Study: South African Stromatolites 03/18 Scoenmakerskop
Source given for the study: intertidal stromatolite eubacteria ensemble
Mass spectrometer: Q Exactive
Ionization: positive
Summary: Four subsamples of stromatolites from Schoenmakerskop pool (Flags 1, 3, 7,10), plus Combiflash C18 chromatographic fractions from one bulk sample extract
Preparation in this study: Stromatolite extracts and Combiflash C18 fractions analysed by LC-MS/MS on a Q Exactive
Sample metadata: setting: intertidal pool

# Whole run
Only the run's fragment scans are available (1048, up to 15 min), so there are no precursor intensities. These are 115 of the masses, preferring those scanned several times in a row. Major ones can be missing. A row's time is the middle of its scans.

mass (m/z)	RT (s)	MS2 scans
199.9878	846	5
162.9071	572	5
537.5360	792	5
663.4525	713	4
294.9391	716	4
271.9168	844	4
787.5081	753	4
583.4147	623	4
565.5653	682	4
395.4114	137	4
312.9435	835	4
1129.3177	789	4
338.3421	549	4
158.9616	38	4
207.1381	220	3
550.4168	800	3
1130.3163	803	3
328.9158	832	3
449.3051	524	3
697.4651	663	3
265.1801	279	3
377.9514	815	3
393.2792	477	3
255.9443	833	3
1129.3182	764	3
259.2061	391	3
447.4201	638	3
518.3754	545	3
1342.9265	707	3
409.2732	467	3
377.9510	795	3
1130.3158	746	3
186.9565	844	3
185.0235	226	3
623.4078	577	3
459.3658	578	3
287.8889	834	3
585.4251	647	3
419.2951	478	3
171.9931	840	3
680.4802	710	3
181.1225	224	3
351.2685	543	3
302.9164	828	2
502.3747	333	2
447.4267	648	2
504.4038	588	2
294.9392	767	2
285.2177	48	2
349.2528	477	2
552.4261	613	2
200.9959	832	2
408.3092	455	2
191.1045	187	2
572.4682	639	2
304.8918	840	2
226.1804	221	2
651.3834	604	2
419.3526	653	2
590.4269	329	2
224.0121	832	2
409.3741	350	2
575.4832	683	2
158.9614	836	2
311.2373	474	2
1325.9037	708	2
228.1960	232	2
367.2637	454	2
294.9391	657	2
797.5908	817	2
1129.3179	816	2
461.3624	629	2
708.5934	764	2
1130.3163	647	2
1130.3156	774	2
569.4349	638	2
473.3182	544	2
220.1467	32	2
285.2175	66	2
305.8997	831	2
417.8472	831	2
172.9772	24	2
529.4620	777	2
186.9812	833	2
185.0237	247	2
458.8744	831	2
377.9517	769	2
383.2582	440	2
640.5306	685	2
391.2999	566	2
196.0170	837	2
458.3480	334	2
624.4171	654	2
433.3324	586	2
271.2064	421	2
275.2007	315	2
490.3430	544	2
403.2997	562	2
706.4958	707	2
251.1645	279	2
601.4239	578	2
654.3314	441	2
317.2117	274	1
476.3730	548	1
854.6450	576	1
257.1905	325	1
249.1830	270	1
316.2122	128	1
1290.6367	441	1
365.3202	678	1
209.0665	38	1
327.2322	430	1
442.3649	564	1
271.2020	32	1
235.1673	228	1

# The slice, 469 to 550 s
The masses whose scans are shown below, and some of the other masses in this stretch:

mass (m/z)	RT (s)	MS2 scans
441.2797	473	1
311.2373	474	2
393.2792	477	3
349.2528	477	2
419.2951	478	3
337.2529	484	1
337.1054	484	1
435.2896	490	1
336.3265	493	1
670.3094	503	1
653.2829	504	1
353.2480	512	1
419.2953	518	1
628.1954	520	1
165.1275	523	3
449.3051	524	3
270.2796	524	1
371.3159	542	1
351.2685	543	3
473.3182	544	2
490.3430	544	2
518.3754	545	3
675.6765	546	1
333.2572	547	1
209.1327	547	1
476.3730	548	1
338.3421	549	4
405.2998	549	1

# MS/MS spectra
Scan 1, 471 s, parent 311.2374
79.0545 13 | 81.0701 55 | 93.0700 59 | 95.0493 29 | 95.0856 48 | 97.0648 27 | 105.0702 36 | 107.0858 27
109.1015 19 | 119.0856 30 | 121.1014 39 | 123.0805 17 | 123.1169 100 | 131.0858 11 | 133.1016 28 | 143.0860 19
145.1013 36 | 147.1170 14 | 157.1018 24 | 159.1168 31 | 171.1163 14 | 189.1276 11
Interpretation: Composition C22H31O+; not identified further. Estimated probability 0.99.
Peak assignments: m/z 79.0545 C6H7+; m/z 81.0701 C6H9+; m/z 93.0700 C7H9+; m/z 95.0493 C6H7O+; m/z 95.0856 C7H11+; m/z 97.0648 C6H9O+; m/z 105.0702 C8H9+; m/z 107.0858 C8H11+; m/z 109.1015 C8H13+; m/z 119.0856 C9H11+; m/z 121.1014 C9H13+; m/z 123.0805 C8H11O+; m/z 123.1169 C9H15+; m/z 131.0858 C10H11+; m/z 133.1016 C10H13+; m/z 143.0860 C11H11+; m/z 145.1013 C11H13+; m/z 147.1170 C11H15+; m/z 157.1018 C12H13+; m/z 159.1168 C12H15+; m/z 171.1163 C13H15+; m/z 189.1276 C13H17O+

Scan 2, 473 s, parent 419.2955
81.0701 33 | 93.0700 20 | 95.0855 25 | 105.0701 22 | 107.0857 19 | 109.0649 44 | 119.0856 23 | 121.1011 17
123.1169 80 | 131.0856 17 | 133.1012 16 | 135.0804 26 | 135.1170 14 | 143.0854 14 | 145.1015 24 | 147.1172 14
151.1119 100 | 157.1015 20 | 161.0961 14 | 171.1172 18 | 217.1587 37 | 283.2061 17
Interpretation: Composition C29H39O2+; not identified further. Estimated probability 0.96.
Peak assignments: m/z 81.0701 C6H9+; m/z 93.0700 C7H9+; m/z 95.0855 C7H11+; m/z 105.0701 C8H9+; m/z 107.0857 C8H11+; m/z 109.0649 C7H9O+; m/z 119.0856 C9H11+; m/z 121.1011 C9H13+; m/z 123.1169 C9H15+; m/z 131.0856 C10H11+; m/z 133.1012 C10H13+; m/z 135.0804 C9H11O+; m/z 135.1170 C10H15+; m/z 143.0854 C11H11+; m/z 145.1015 C11H13+; m/z 147.1172 C11H15+; m/z 151.1119 C10H15O+; m/z 157.1015 C12H13+; m/z 161.0961 C11H13O+; m/z 171.1172 C13H15+; m/z 217.1587 C15H21O+; m/z 283.2061 C20H27O+

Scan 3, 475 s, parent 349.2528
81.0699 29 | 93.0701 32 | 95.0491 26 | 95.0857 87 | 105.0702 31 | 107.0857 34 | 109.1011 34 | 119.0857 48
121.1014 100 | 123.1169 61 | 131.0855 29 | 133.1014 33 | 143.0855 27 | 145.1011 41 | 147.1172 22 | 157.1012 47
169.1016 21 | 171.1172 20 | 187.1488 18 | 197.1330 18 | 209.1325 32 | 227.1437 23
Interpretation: Composition C25H33O+; not identified further. Estimated probability 0.91.
Peak assignments: m/z 81.0699 C6H9+; m/z 93.0701 C7H9+; m/z 95.0491 C6H7O+; m/z 95.0857 C7H11+; m/z 105.0702 C8H9+; m/z 107.0857 C8H11+; m/z 109.1011 C8H13+; m/z 119.0857 C9H11+; m/z 121.1014 C9H13+; m/z 123.1169 C9H15+; m/z 131.0855 C10H11+; m/z 133.1014 C10H13+; m/z 143.0855 C11H11+; m/z 145.1011 C11H13+; m/z 147.1172 C11H15+; m/z 157.1012 C12H13+; m/z 169.1016 C13H13+; m/z 171.1172 C13H15+; m/z 187.1488 C14H19+; m/z 197.1330 C15H17+; m/z 209.1325 C16H17+; m/z 227.1437 C16H19O+
Candidates, with the chance of each: CC(C=O)=CC=CC=C(C)C=CC=C(C)C=CC1C(C)=CC(O)CC1(C)C as [M+H-H2O]+ (9%); CC(C=O)=CC=CC=C(C)C=CC=C(C)C=CC1C(C)=CC=CC1(C)C as [M+H]+ (in silico) (4%); CC(C)=CC=CC(C)=CC=CC(C)=CC=CC=C(C)C=CC=C(C)C=O as [M+H]+ (in silico) (3%); none of these (84%)

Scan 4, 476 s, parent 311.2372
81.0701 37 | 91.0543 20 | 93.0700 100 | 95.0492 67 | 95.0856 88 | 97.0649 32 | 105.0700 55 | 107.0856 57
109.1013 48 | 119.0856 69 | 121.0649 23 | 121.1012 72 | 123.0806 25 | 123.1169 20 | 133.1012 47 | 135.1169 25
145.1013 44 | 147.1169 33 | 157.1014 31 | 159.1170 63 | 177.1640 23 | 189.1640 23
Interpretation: Composition C22H31O+; not identified further. Estimated probability 0.99.
Peak assignments: m/z 81.0701 C6H9+; m/z 91.0543 C7H7+; m/z 93.0700 C7H9+; m/z 95.0492 C6H7O+; m/z 95.0856 C7H11+; m/z 97.0649 C6H9O+; m/z 105.0700 C8H9+; m/z 107.0856 C8H11+; m/z 109.1013 C8H13+; m/z 119.0856 C9H11+; m/z 121.0649 C8H9O+; m/z 121.1012 C9H13+; m/z 123.0806 C8H11O+; m/z 123.1169 C9H15+; m/z 133.1012 C10H13+; m/z 135.1169 C10H15+; m/z 145.1013 C11H13+; m/z 147.1169 C11H15+; m/z 157.1014 C12H13+; m/z 159.1170 C12H15+; m/z 177.1640 C13H21+; m/z 189.1640 C14H21+

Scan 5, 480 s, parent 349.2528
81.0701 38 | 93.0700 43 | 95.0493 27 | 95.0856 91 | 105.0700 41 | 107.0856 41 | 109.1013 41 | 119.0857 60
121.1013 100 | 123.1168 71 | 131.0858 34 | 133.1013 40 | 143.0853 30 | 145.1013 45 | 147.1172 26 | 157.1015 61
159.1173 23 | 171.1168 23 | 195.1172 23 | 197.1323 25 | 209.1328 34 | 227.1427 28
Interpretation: Composition C25H33O+; not identified further. Estimated probability 0.91.
Peak assignments: m/z 81.0701 C6H9+; m/z 93.0700 C7H9+; m/z 95.0493 C6H7O+; m/z 95.0856 C7H11+; m/z 105.0700 C8H9+; m/z 107.0856 C8H11+; m/z 109.1013 C8H13+; m/z 119.0857 C9H11+; m/z 121.1013 C9H13+; m/z 123.1168 C9H15+; m/z 131.0858 C10H11+; m/z 133.1013 C10H13+; m/z 143.0853 C11H11+; m/z 145.1013 C11H13+; m/z 147.1172 C11H15+; m/z 157.1015 C12H13+; m/z 159.1173 C12H15+; m/z 171.1168 C13H15+; m/z 195.1172 C15H15+; m/z 197.1323 C15H17+; m/z 209.1328 C16H17+; m/z 227.1427 C16H19O+
Candidates, with the chance of each: CC(C=O)=CC=CC=C(C)C=CC=C(C)C=CC1C(C)=CC(O)CC1(C)C as [M+H-H2O]+ (9%); CC(C=O)=CC=CC=C(C)C=CC=C(C)C=CC1C(C)=CC=CC1(C)C as [M+H]+ (in silico) (4%); CC(C)=CC=CC(C)=CC=CC(C)=CC=CC=C(C)C=CC=C(C)C=O as [M+H]+ (in silico) (3%); none of these (84%)

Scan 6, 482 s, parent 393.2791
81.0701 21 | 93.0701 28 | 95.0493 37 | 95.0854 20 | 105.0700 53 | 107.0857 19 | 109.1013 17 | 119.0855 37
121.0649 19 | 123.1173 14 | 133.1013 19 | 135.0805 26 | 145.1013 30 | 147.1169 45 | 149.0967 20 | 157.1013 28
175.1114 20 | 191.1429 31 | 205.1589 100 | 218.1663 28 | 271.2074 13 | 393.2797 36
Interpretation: Ion formula probably C27H37O2+. Estimated probability 0.81.
Peak assignments: m/z 81.0701 C6H9+; m/z 93.0701 C7H9+; m/z 95.0493 C6H7O+; m/z 95.0854 C7H11+; m/z 105.0700 C8H9+; m/z 107.0857 C8H11+; m/z 109.1013 C8H13+; m/z 119.0855 C9H11+; m/z 121.0649 C8H9O+; m/z 123.1173 C9H15+; m/z 133.1013 C10H13+; m/z 135.0805 C9H11O+; m/z 145.1013 C11H13+; m/z 147.1169 C11H15+; m/z 149.0967 C10H13O+; m/z 157.1013 C12H13+; m/z 175.1114 C12H15O+; m/z 191.1429 C13H19O+; m/z 205.1589 C14H21O+; m/z 218.1663 C15H22O+•; m/z 393.2797 C27H37O2+ (precursor)

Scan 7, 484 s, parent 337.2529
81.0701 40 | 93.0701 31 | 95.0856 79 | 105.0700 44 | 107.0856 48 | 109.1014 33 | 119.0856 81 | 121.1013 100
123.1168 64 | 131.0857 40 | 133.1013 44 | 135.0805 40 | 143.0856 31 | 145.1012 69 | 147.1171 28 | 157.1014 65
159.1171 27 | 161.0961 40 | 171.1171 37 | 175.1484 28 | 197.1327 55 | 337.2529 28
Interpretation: Ion formula probably C24H33O+. Estimated probability 0.77.
Peak assignments: m/z 81.0701 C6H9+; m/z 93.0701 C7H9+; m/z 95.0856 C7H11+; m/z 105.0700 C8H9+; m/z 107.0856 C8H11+; m/z 109.1014 C8H13+; m/z 119.0856 C9H11+; m/z 121.1013 C9H13+; m/z 123.1168 C9H15+; m/z 131.0857 C10H11+; m/z 133.1013 C10H13+; m/z 135.0805 C9H11O+; m/z 143.0856 C11H11+; m/z 145.1012 C11H13+; m/z 147.1171 C11H15+; m/z 157.1014 C12H13+; m/z 159.1171 C12H15+; m/z 161.0961 C11H13O+; m/z 171.1171 C13H15+; m/z 175.1484 C13H19+; m/z 197.1327 C15H17+; m/z 337.2529 C24H33O+ (precursor)

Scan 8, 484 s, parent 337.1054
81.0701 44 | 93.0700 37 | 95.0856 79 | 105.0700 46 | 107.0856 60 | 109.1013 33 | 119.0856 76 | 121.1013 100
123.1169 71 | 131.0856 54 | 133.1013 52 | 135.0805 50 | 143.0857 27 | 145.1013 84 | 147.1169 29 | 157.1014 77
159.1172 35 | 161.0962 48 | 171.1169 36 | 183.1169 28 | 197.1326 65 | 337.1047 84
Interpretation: Fragments with one fitting formula: 171.1169 C13H15+, 159.1172 C12H15+, 157.1014 C12H13+, 147.1169 C11H15+, 145.1013 C11H13+, 143.0857 C11H11+, 135.0805 C9H11O+, 133.1013 C10H13+, 131.0856 C10H11+, 123.1169 C9H15+, 121.1013 C9H13+, 119.0856 C9H11+, 109.1013 C8H13+, 107.0856 C8H11+, 105.0700 C8H9+, 95.0856 C7H11+, 93.0700 C7H9+, 81.0701 C6H9+. Tentative formulas, best first: C18H18NaO5+, score 0.22.

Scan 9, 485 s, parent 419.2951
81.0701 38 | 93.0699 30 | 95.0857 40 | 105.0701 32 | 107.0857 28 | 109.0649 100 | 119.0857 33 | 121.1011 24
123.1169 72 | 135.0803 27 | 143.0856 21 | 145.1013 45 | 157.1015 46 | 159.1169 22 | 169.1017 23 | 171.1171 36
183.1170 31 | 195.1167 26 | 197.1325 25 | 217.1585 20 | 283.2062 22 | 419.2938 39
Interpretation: Composition C29H39O2+; not identified further. Estimated probability 0.96.
Peak assignments: m/z 81.0701 C6H9+; m/z 93.0699 C7H9+; m/z 95.0857 C7H11+; m/z 105.0701 C8H9+; m/z 107.0857 C8H11+; m/z 109.0649 C7H9O+; m/z 119.0857 C9H11+; m/z 121.1011 C9H13+; m/z 123.1169 C9H15+; m/z 135.0803 C9H11O+; m/z 143.0856 C11H11+; m/z 145.1013 C11H13+; m/z 157.1015 C12H13+; m/z 159.1169 C12H15+; m/z 169.1017 C13H13+; m/z 171.1171 C13H15+; m/z 183.1170 C14H15+; m/z 195.1167 C15H15+; m/z 197.1325 C15H17+; m/z 217.1585 C15H21O+; m/z 283.2062 C20H27O+; m/z 419.2938 C29H39O2+ (precursor)

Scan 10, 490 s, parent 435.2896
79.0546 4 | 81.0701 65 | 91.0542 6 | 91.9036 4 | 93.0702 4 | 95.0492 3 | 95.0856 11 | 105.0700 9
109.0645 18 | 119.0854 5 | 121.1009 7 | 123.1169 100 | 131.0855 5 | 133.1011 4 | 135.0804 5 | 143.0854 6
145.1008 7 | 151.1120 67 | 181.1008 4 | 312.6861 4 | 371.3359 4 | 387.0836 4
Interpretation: Ion formula probably C29H39O3+. Estimated probability 0.74.
Peak assignments: m/z 79.0546 C6H7+; m/z 81.0701 C6H9+; m/z 91.0542 C7H7+; m/z 95.0856 C7H11+; m/z 105.0700 C8H9+; m/z 109.0645 C7H9O+; m/z 119.0854 C9H11+; m/z 121.1009 C9H13+; m/z 123.1169 C9H15+; m/z 131.0855 C10H11+; m/z 133.1011 C10H13+; m/z 135.0804 C9H11O+; m/z 143.0854 C11H11+; m/z 145.1008 C11H13+; m/z 151.1120 C10H15O+; m/z 181.1008 C14H13+

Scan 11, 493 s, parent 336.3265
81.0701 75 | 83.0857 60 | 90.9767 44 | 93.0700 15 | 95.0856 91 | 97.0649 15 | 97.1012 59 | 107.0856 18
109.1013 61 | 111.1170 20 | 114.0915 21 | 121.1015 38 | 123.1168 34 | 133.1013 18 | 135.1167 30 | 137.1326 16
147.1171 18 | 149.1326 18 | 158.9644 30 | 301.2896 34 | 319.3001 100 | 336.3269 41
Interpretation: C22H42NO+; most likely C22H41NO as [M+H]+. No structure assigned. Estimated probability 0.94.
Peak assignments: m/z 81.0701 C6H9+; m/z 83.0857 C6H11+; m/z 93.0700 C7H9+; m/z 95.0856 C7H11+; m/z 97.0649 C6H9O+; m/z 97.1012 C7H13+; m/z 107.0856 C8H11+; m/z 109.1013 C8H13+; m/z 111.1170 C8H15+; m/z 114.0915 C6H12NO+; m/z 121.1015 C9H13+; m/z 123.1168 C9H15+; m/z 133.1013 C10H13+; m/z 135.1167 C10H15+; m/z 137.1326 C10H17+; m/z 147.1171 C11H15+; m/z 149.1326 C11H17+; m/z 301.2896 C22H37+; m/z 319.3001 C22H39O+; m/z 336.3269 C22H42NO+ (precursor)

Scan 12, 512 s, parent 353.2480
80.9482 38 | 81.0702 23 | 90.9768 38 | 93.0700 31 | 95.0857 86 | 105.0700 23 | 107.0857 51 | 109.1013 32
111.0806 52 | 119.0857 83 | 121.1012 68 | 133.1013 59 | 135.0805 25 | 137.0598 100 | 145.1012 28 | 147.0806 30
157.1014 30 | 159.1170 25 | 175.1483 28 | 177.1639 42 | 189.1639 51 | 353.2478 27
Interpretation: Composition C24H33O2+; not identified further. Estimated probability 0.98.
Peak assignments: m/z 81.0702 C6H9+; m/z 93.0700 C7H9+; m/z 95.0857 C7H11+; m/z 105.0700 C8H9+; m/z 107.0857 C8H11+; m/z 109.1013 C8H13+; m/z 111.0806 C7H11O+; m/z 119.0857 C9H11+; m/z 121.1012 C9H13+; m/z 133.1013 C10H13+; m/z 135.0805 C9H11O+; m/z 137.0598 C8H9O2+; m/z 145.1012 C11H13+; m/z 147.0806 C10H11O+; m/z 157.1014 C12H13+; m/z 159.1170 C12H15+; m/z 175.1483 C13H19+; m/z 177.1639 C13H21+; m/z 189.1639 C14H21+; m/z 353.2478 C24H33O2+ (precursor)

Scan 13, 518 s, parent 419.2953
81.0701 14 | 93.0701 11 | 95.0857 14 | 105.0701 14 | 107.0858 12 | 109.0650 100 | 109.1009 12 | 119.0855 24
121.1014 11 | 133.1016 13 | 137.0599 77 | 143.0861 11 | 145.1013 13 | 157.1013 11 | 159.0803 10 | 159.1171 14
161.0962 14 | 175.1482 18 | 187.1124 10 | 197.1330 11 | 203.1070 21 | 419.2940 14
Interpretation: Composition C29H39O2+; not identified further. Estimated probability 0.96.
Peak assignments: m/z 81.0701 C6H9+; m/z 93.0701 C7H9+; m/z 95.0857 C7H11+; m/z 105.0701 C8H9+; m/z 107.0858 C8H11+; m/z 109.0650 C7H9O+; m/z 109.1009 C8H13+; m/z 119.0855 C9H11+; m/z 121.1014 C9H13+; m/z 133.1016 C10H13+; m/z 137.0599 C8H9O2+; m/z 143.0861 C11H11+; m/z 145.1013 C11H13+; m/z 157.1013 C12H13+; m/z 159.0803 C11H11O+; m/z 159.1171 C12H15+; m/z 161.0962 C11H13O+; m/z 175.1482 C13H19+; m/z 187.1124 C13H15O+; m/z 197.1330 C15H17+; m/z 203.1070 C13H15O2+; m/z 419.2940 C29H39O2+ (precursor)

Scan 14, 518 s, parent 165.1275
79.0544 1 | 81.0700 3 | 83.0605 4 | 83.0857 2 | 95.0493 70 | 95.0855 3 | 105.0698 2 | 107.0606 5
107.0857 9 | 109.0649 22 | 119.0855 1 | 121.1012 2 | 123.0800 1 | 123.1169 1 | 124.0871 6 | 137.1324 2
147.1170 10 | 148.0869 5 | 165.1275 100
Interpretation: Composition C11H17O+; not identified further. Estimated probability 1.00.
Peak assignments: m/z 81.0700 C6H9+; m/z 95.0493 C6H7O+; m/z 107.0857 C8H11+; m/z 109.0649 C7H9O+; m/z 147.1170 C11H15+; m/z 165.1275 C11H17O+ (precursor)

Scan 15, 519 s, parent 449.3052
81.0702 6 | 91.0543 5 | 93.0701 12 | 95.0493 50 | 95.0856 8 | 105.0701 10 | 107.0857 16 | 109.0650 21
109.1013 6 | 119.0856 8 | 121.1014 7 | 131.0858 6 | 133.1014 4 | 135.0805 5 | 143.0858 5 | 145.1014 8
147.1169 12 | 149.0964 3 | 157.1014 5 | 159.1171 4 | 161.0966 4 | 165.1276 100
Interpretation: Tentative formulas, best first: C30H41O3+, score 0.81. Under C30H41O3+: fragments: 165.1276 C11H17O+, 159.1171 C12H15+, 157.1014 C12H13+, 147.1169 C11H15+, 145.1014 C11H13+, 143.0858 C11H11+, 135.0805 C9H11O+, 133.1014 C10H13+, 131.0858 C10H11+, 121.1014 C9H13+, 119.0856 C9H11+, 109.1013 C8H13+, 109.0650 C7H9O+, 107.0857 C8H11+, 105.0701 C8H9+, 95.0856 C7H11+, 95.0493 C6H7O+, 93.0701 C7H9+, 91.0543 C7H7+, 81.0702 C6H9+. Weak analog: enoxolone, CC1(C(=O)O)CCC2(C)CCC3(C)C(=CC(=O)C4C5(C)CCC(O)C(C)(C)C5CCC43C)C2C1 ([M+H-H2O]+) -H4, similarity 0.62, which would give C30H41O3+.

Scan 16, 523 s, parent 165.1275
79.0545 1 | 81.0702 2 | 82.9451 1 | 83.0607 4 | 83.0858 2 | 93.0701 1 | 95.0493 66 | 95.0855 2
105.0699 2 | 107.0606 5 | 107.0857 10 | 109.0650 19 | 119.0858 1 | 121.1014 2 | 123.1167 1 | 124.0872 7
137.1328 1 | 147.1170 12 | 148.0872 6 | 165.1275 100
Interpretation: Composition C11H17O+; not identified further. Estimated probability 1.00.
Peak assignments: m/z 95.0493 C6H7O+; m/z 107.0857 C8H11+; m/z 109.0650 C7H9O+; m/z 147.1170 C11H15+; m/z 165.1275 C11H17O+ (precursor)

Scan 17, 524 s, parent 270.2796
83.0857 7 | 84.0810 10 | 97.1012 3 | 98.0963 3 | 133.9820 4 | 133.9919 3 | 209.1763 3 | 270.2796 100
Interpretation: Composition C17H36NO+; not identified further. Estimated probability 0.99.
Peak assignments: m/z 83.0857 C6H11+; m/z 84.0810 C5H10N+; m/z 97.1012 C7H13+; m/z 98.0963 C6H12N+; m/z 270.2796 C17H36NO+ (precursor)

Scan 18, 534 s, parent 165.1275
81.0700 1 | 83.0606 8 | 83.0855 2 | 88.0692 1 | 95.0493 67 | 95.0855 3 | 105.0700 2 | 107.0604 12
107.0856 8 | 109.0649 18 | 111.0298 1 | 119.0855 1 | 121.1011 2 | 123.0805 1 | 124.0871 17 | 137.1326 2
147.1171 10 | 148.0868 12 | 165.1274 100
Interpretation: Composition C11H17O+; not identified further. Estimated probability 1.00.
Peak assignments: m/z 95.0493 C6H7O+; m/z 107.0856 C8H11+; m/z 109.0649 C7H9O+; m/z 147.1171 C11H15+; m/z 165.1274 C11H17O+ (precursor)

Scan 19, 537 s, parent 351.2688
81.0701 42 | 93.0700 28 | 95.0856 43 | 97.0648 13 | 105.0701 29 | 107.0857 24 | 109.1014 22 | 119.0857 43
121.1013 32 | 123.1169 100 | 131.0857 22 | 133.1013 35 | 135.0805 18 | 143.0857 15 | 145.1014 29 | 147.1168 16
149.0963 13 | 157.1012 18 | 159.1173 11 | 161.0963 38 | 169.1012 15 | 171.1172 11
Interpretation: Composition C25H35O+; not identified further. Estimated probability 1.00. Likely class: Prenol lipids.
Peak assignments: m/z 81.0701 C6H9+; m/z 93.0700 C7H9+; m/z 95.0856 C7H11+; m/z 97.0648 C6H9O+; m/z 105.0701 C8H9+; m/z 107.0857 C8H11+; m/z 109.1014 C8H13+; m/z 119.0857 C9H11+; m/z 121.1013 C9H13+; m/z 123.1169 C9H15+; m/z 131.0857 C10H11+; m/z 133.1013 C10H13+; m/z 135.0805 C9H11O+; m/z 143.0857 C11H11+; m/z 145.1014 C11H13+; m/z 147.1168 C11H15+; m/z 149.0963 C10H13O+; m/z 157.1012 C12H13+; m/z 159.1173 C12H15+; m/z 161.0963 C11H13O+; m/z 169.1012 C13H13+; m/z 171.1172 C13H15+

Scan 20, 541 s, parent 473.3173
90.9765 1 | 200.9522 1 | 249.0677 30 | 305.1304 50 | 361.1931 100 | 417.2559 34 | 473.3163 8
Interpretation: C29H46O3P+; most likely C29H45O3P as [M+H]+. No structure assigned. Estimated probability 0.92. Likely class: Benzene and substituted derivatives.
Peak assignments: m/z 249.0677 C13H14O3P+; m/z 305.1304 C17H22O3P+; m/z 361.1931 C21H30O3P+; m/z 417.2559 C25H38O3P+; m/z 473.3163 C29H46O3P+ (precursor)
Candidates for C29H45O3P [M+H]+, with the chance of each: CC(C)(C)c1ccc(OP(C)(=O)Oc2ccc(C(C)(C)C)cc2C(C)(C)C)c(C(C)(C)C)c1 (25%); bis(2,4-ditert-butylphenyl) methyl phosphite, COP(Oc1ccc(C(C)(C)C)cc1C(C)(C)C)Oc1ccc(C(C)(C)C)cc1C(C)(C)C (14%); Cc1cc(C(C)(C)C)c(OP(O)Oc2ccc(C(C)(C)C)cc2C(C)(C)C)c(C(C)(C)C)c1 (11%); none of these (50%)

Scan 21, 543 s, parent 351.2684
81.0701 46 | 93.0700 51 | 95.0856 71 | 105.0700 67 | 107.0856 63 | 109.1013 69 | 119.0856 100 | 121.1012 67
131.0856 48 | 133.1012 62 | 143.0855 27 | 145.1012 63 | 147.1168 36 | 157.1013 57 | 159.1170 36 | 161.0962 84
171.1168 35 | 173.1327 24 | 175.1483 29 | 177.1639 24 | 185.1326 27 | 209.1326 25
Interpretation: Composition C25H35O+; not identified further. Estimated probability 1.00. Likely class: Prenol lipids.
Peak assignments: m/z 81.0701 C6H9+; m/z 93.0700 C7H9+; m/z 95.0856 C7H11+; m/z 105.0700 C8H9+; m/z 107.0856 C8H11+; m/z 109.1013 C8H13+; m/z 119.0856 C9H11+; m/z 121.1012 C9H13+; m/z 131.0856 C10H11+; m/z 133.1012 C10H13+; m/z 143.0855 C11H11+; m/z 145.1012 C11H13+; m/z 147.1168 C11H15+; m/z 157.1013 C12H13+; m/z 159.1170 C12H15+; m/z 161.0962 C11H13O+; m/z 171.1168 C13H15+; m/z 173.1327 C13H17+; m/z 175.1483 C13H19+; m/z 177.1639 C13H21+; m/z 185.1326 C14H17+; m/z 209.1326 C16H17+

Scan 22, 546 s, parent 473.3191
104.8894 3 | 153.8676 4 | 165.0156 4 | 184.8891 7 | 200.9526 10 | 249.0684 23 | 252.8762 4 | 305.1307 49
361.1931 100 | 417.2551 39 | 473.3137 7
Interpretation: C29H46O3P+; most likely C29H45O3P as [M+H]+. No structure assigned. Estimated probability 0.91. Likely class: Benzene and substituted derivatives.
Peak assignments: m/z 249.0684 C13H14O3P+; m/z 305.1307 C17H22O3P+; m/z 361.1931 C21H30O3P+; m/z 417.2551 C25H38O3P+; m/z 473.3137 C29H46O3P+ (precursor)
Candidates for C29H45O3P [M+H]+, with the chance of each: CC(C)(C)c1ccc(OP(C)(=O)Oc2ccc(C(C)(C)C)cc2C(C)(C)C)c(C(C)(C)C)c1 (25%); bis(2,4-ditert-butylphenyl) methyl phosphite, COP(Oc1ccc(C(C)(C)C)cc1C(C)(C)C)Oc1ccc(C(C)(C)C)cc1C(C)(C)C (14%); Cc1cc(C(C)(C)C)c(OP(O)Oc2ccc(C(C)(C)C)cc2C(C)(C)C)c(C(C)(C)C)c1 (11%); none of these (50%)

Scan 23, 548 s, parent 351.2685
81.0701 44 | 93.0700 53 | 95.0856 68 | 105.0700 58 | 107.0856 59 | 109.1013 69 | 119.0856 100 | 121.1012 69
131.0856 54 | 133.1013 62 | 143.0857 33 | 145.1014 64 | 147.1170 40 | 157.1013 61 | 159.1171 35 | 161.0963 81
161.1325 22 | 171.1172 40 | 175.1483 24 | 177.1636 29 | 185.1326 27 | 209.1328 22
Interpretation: Composition C25H35O+; not identified further. Estimated probability 1.00. Likely class: Prenol lipids.
Peak assignments: m/z 81.0701 C6H9+; m/z 93.0700 C7H9+; m/z 95.0856 C7H11+; m/z 105.0700 C8H9+; m/z 107.0856 C8H11+; m/z 109.1013 C8H13+; m/z 119.0856 C9H11+; m/z 121.1012 C9H13+; m/z 131.0856 C10H11+; m/z 133.1013 C10H13+; m/z 143.0857 C11H11+; m/z 145.1014 C11H13+; m/z 147.1170 C11H15+; m/z 157.1013 C12H13+; m/z 159.1171 C12H15+; m/z 161.0963 C11H13O+; m/z 161.1325 C12H17+; m/z 171.1172 C13H15+; m/z 175.1483 C13H19+; m/z 177.1636 C13H21+; m/z 185.1326 C14H17+; m/z 209.1328 C16H17+

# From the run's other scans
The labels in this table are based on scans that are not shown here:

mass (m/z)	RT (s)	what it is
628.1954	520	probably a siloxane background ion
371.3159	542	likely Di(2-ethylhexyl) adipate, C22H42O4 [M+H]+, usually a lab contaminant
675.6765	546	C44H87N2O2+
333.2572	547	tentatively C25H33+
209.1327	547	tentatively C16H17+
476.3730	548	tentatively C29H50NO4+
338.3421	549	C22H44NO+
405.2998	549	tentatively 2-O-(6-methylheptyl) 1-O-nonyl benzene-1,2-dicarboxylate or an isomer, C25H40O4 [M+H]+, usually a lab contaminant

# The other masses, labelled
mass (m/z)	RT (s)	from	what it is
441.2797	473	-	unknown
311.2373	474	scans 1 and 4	C22H31O+
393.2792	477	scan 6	tentatively C27H37O2+
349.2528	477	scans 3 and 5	C25H33O+
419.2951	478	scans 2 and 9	C29H39O2+
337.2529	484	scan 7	tentatively C24H33O+
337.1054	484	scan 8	unknown
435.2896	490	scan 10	tentatively C29H39O3+
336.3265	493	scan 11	probably C22H41NO [M+H]+
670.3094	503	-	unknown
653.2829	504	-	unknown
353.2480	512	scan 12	C24H33O2+
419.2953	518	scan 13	C29H39O2+
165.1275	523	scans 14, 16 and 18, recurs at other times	C11H17O+ (perhaps background, or a peak's tail)
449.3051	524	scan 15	unknown
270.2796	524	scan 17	C17H36NO+
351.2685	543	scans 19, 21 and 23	C25H35O+
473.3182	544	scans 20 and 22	probably C29H45O3P [M+H]+
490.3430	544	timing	probably [M+NH4]+ of the molecule that gives 473.3182 (C29H45O3P)
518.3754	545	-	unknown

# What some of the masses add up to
- At 544 s, 2 masses probably come from one molecule, C29H45O3P: 473.3182 [M+H]+ and 490.3430 [M+NH4]+.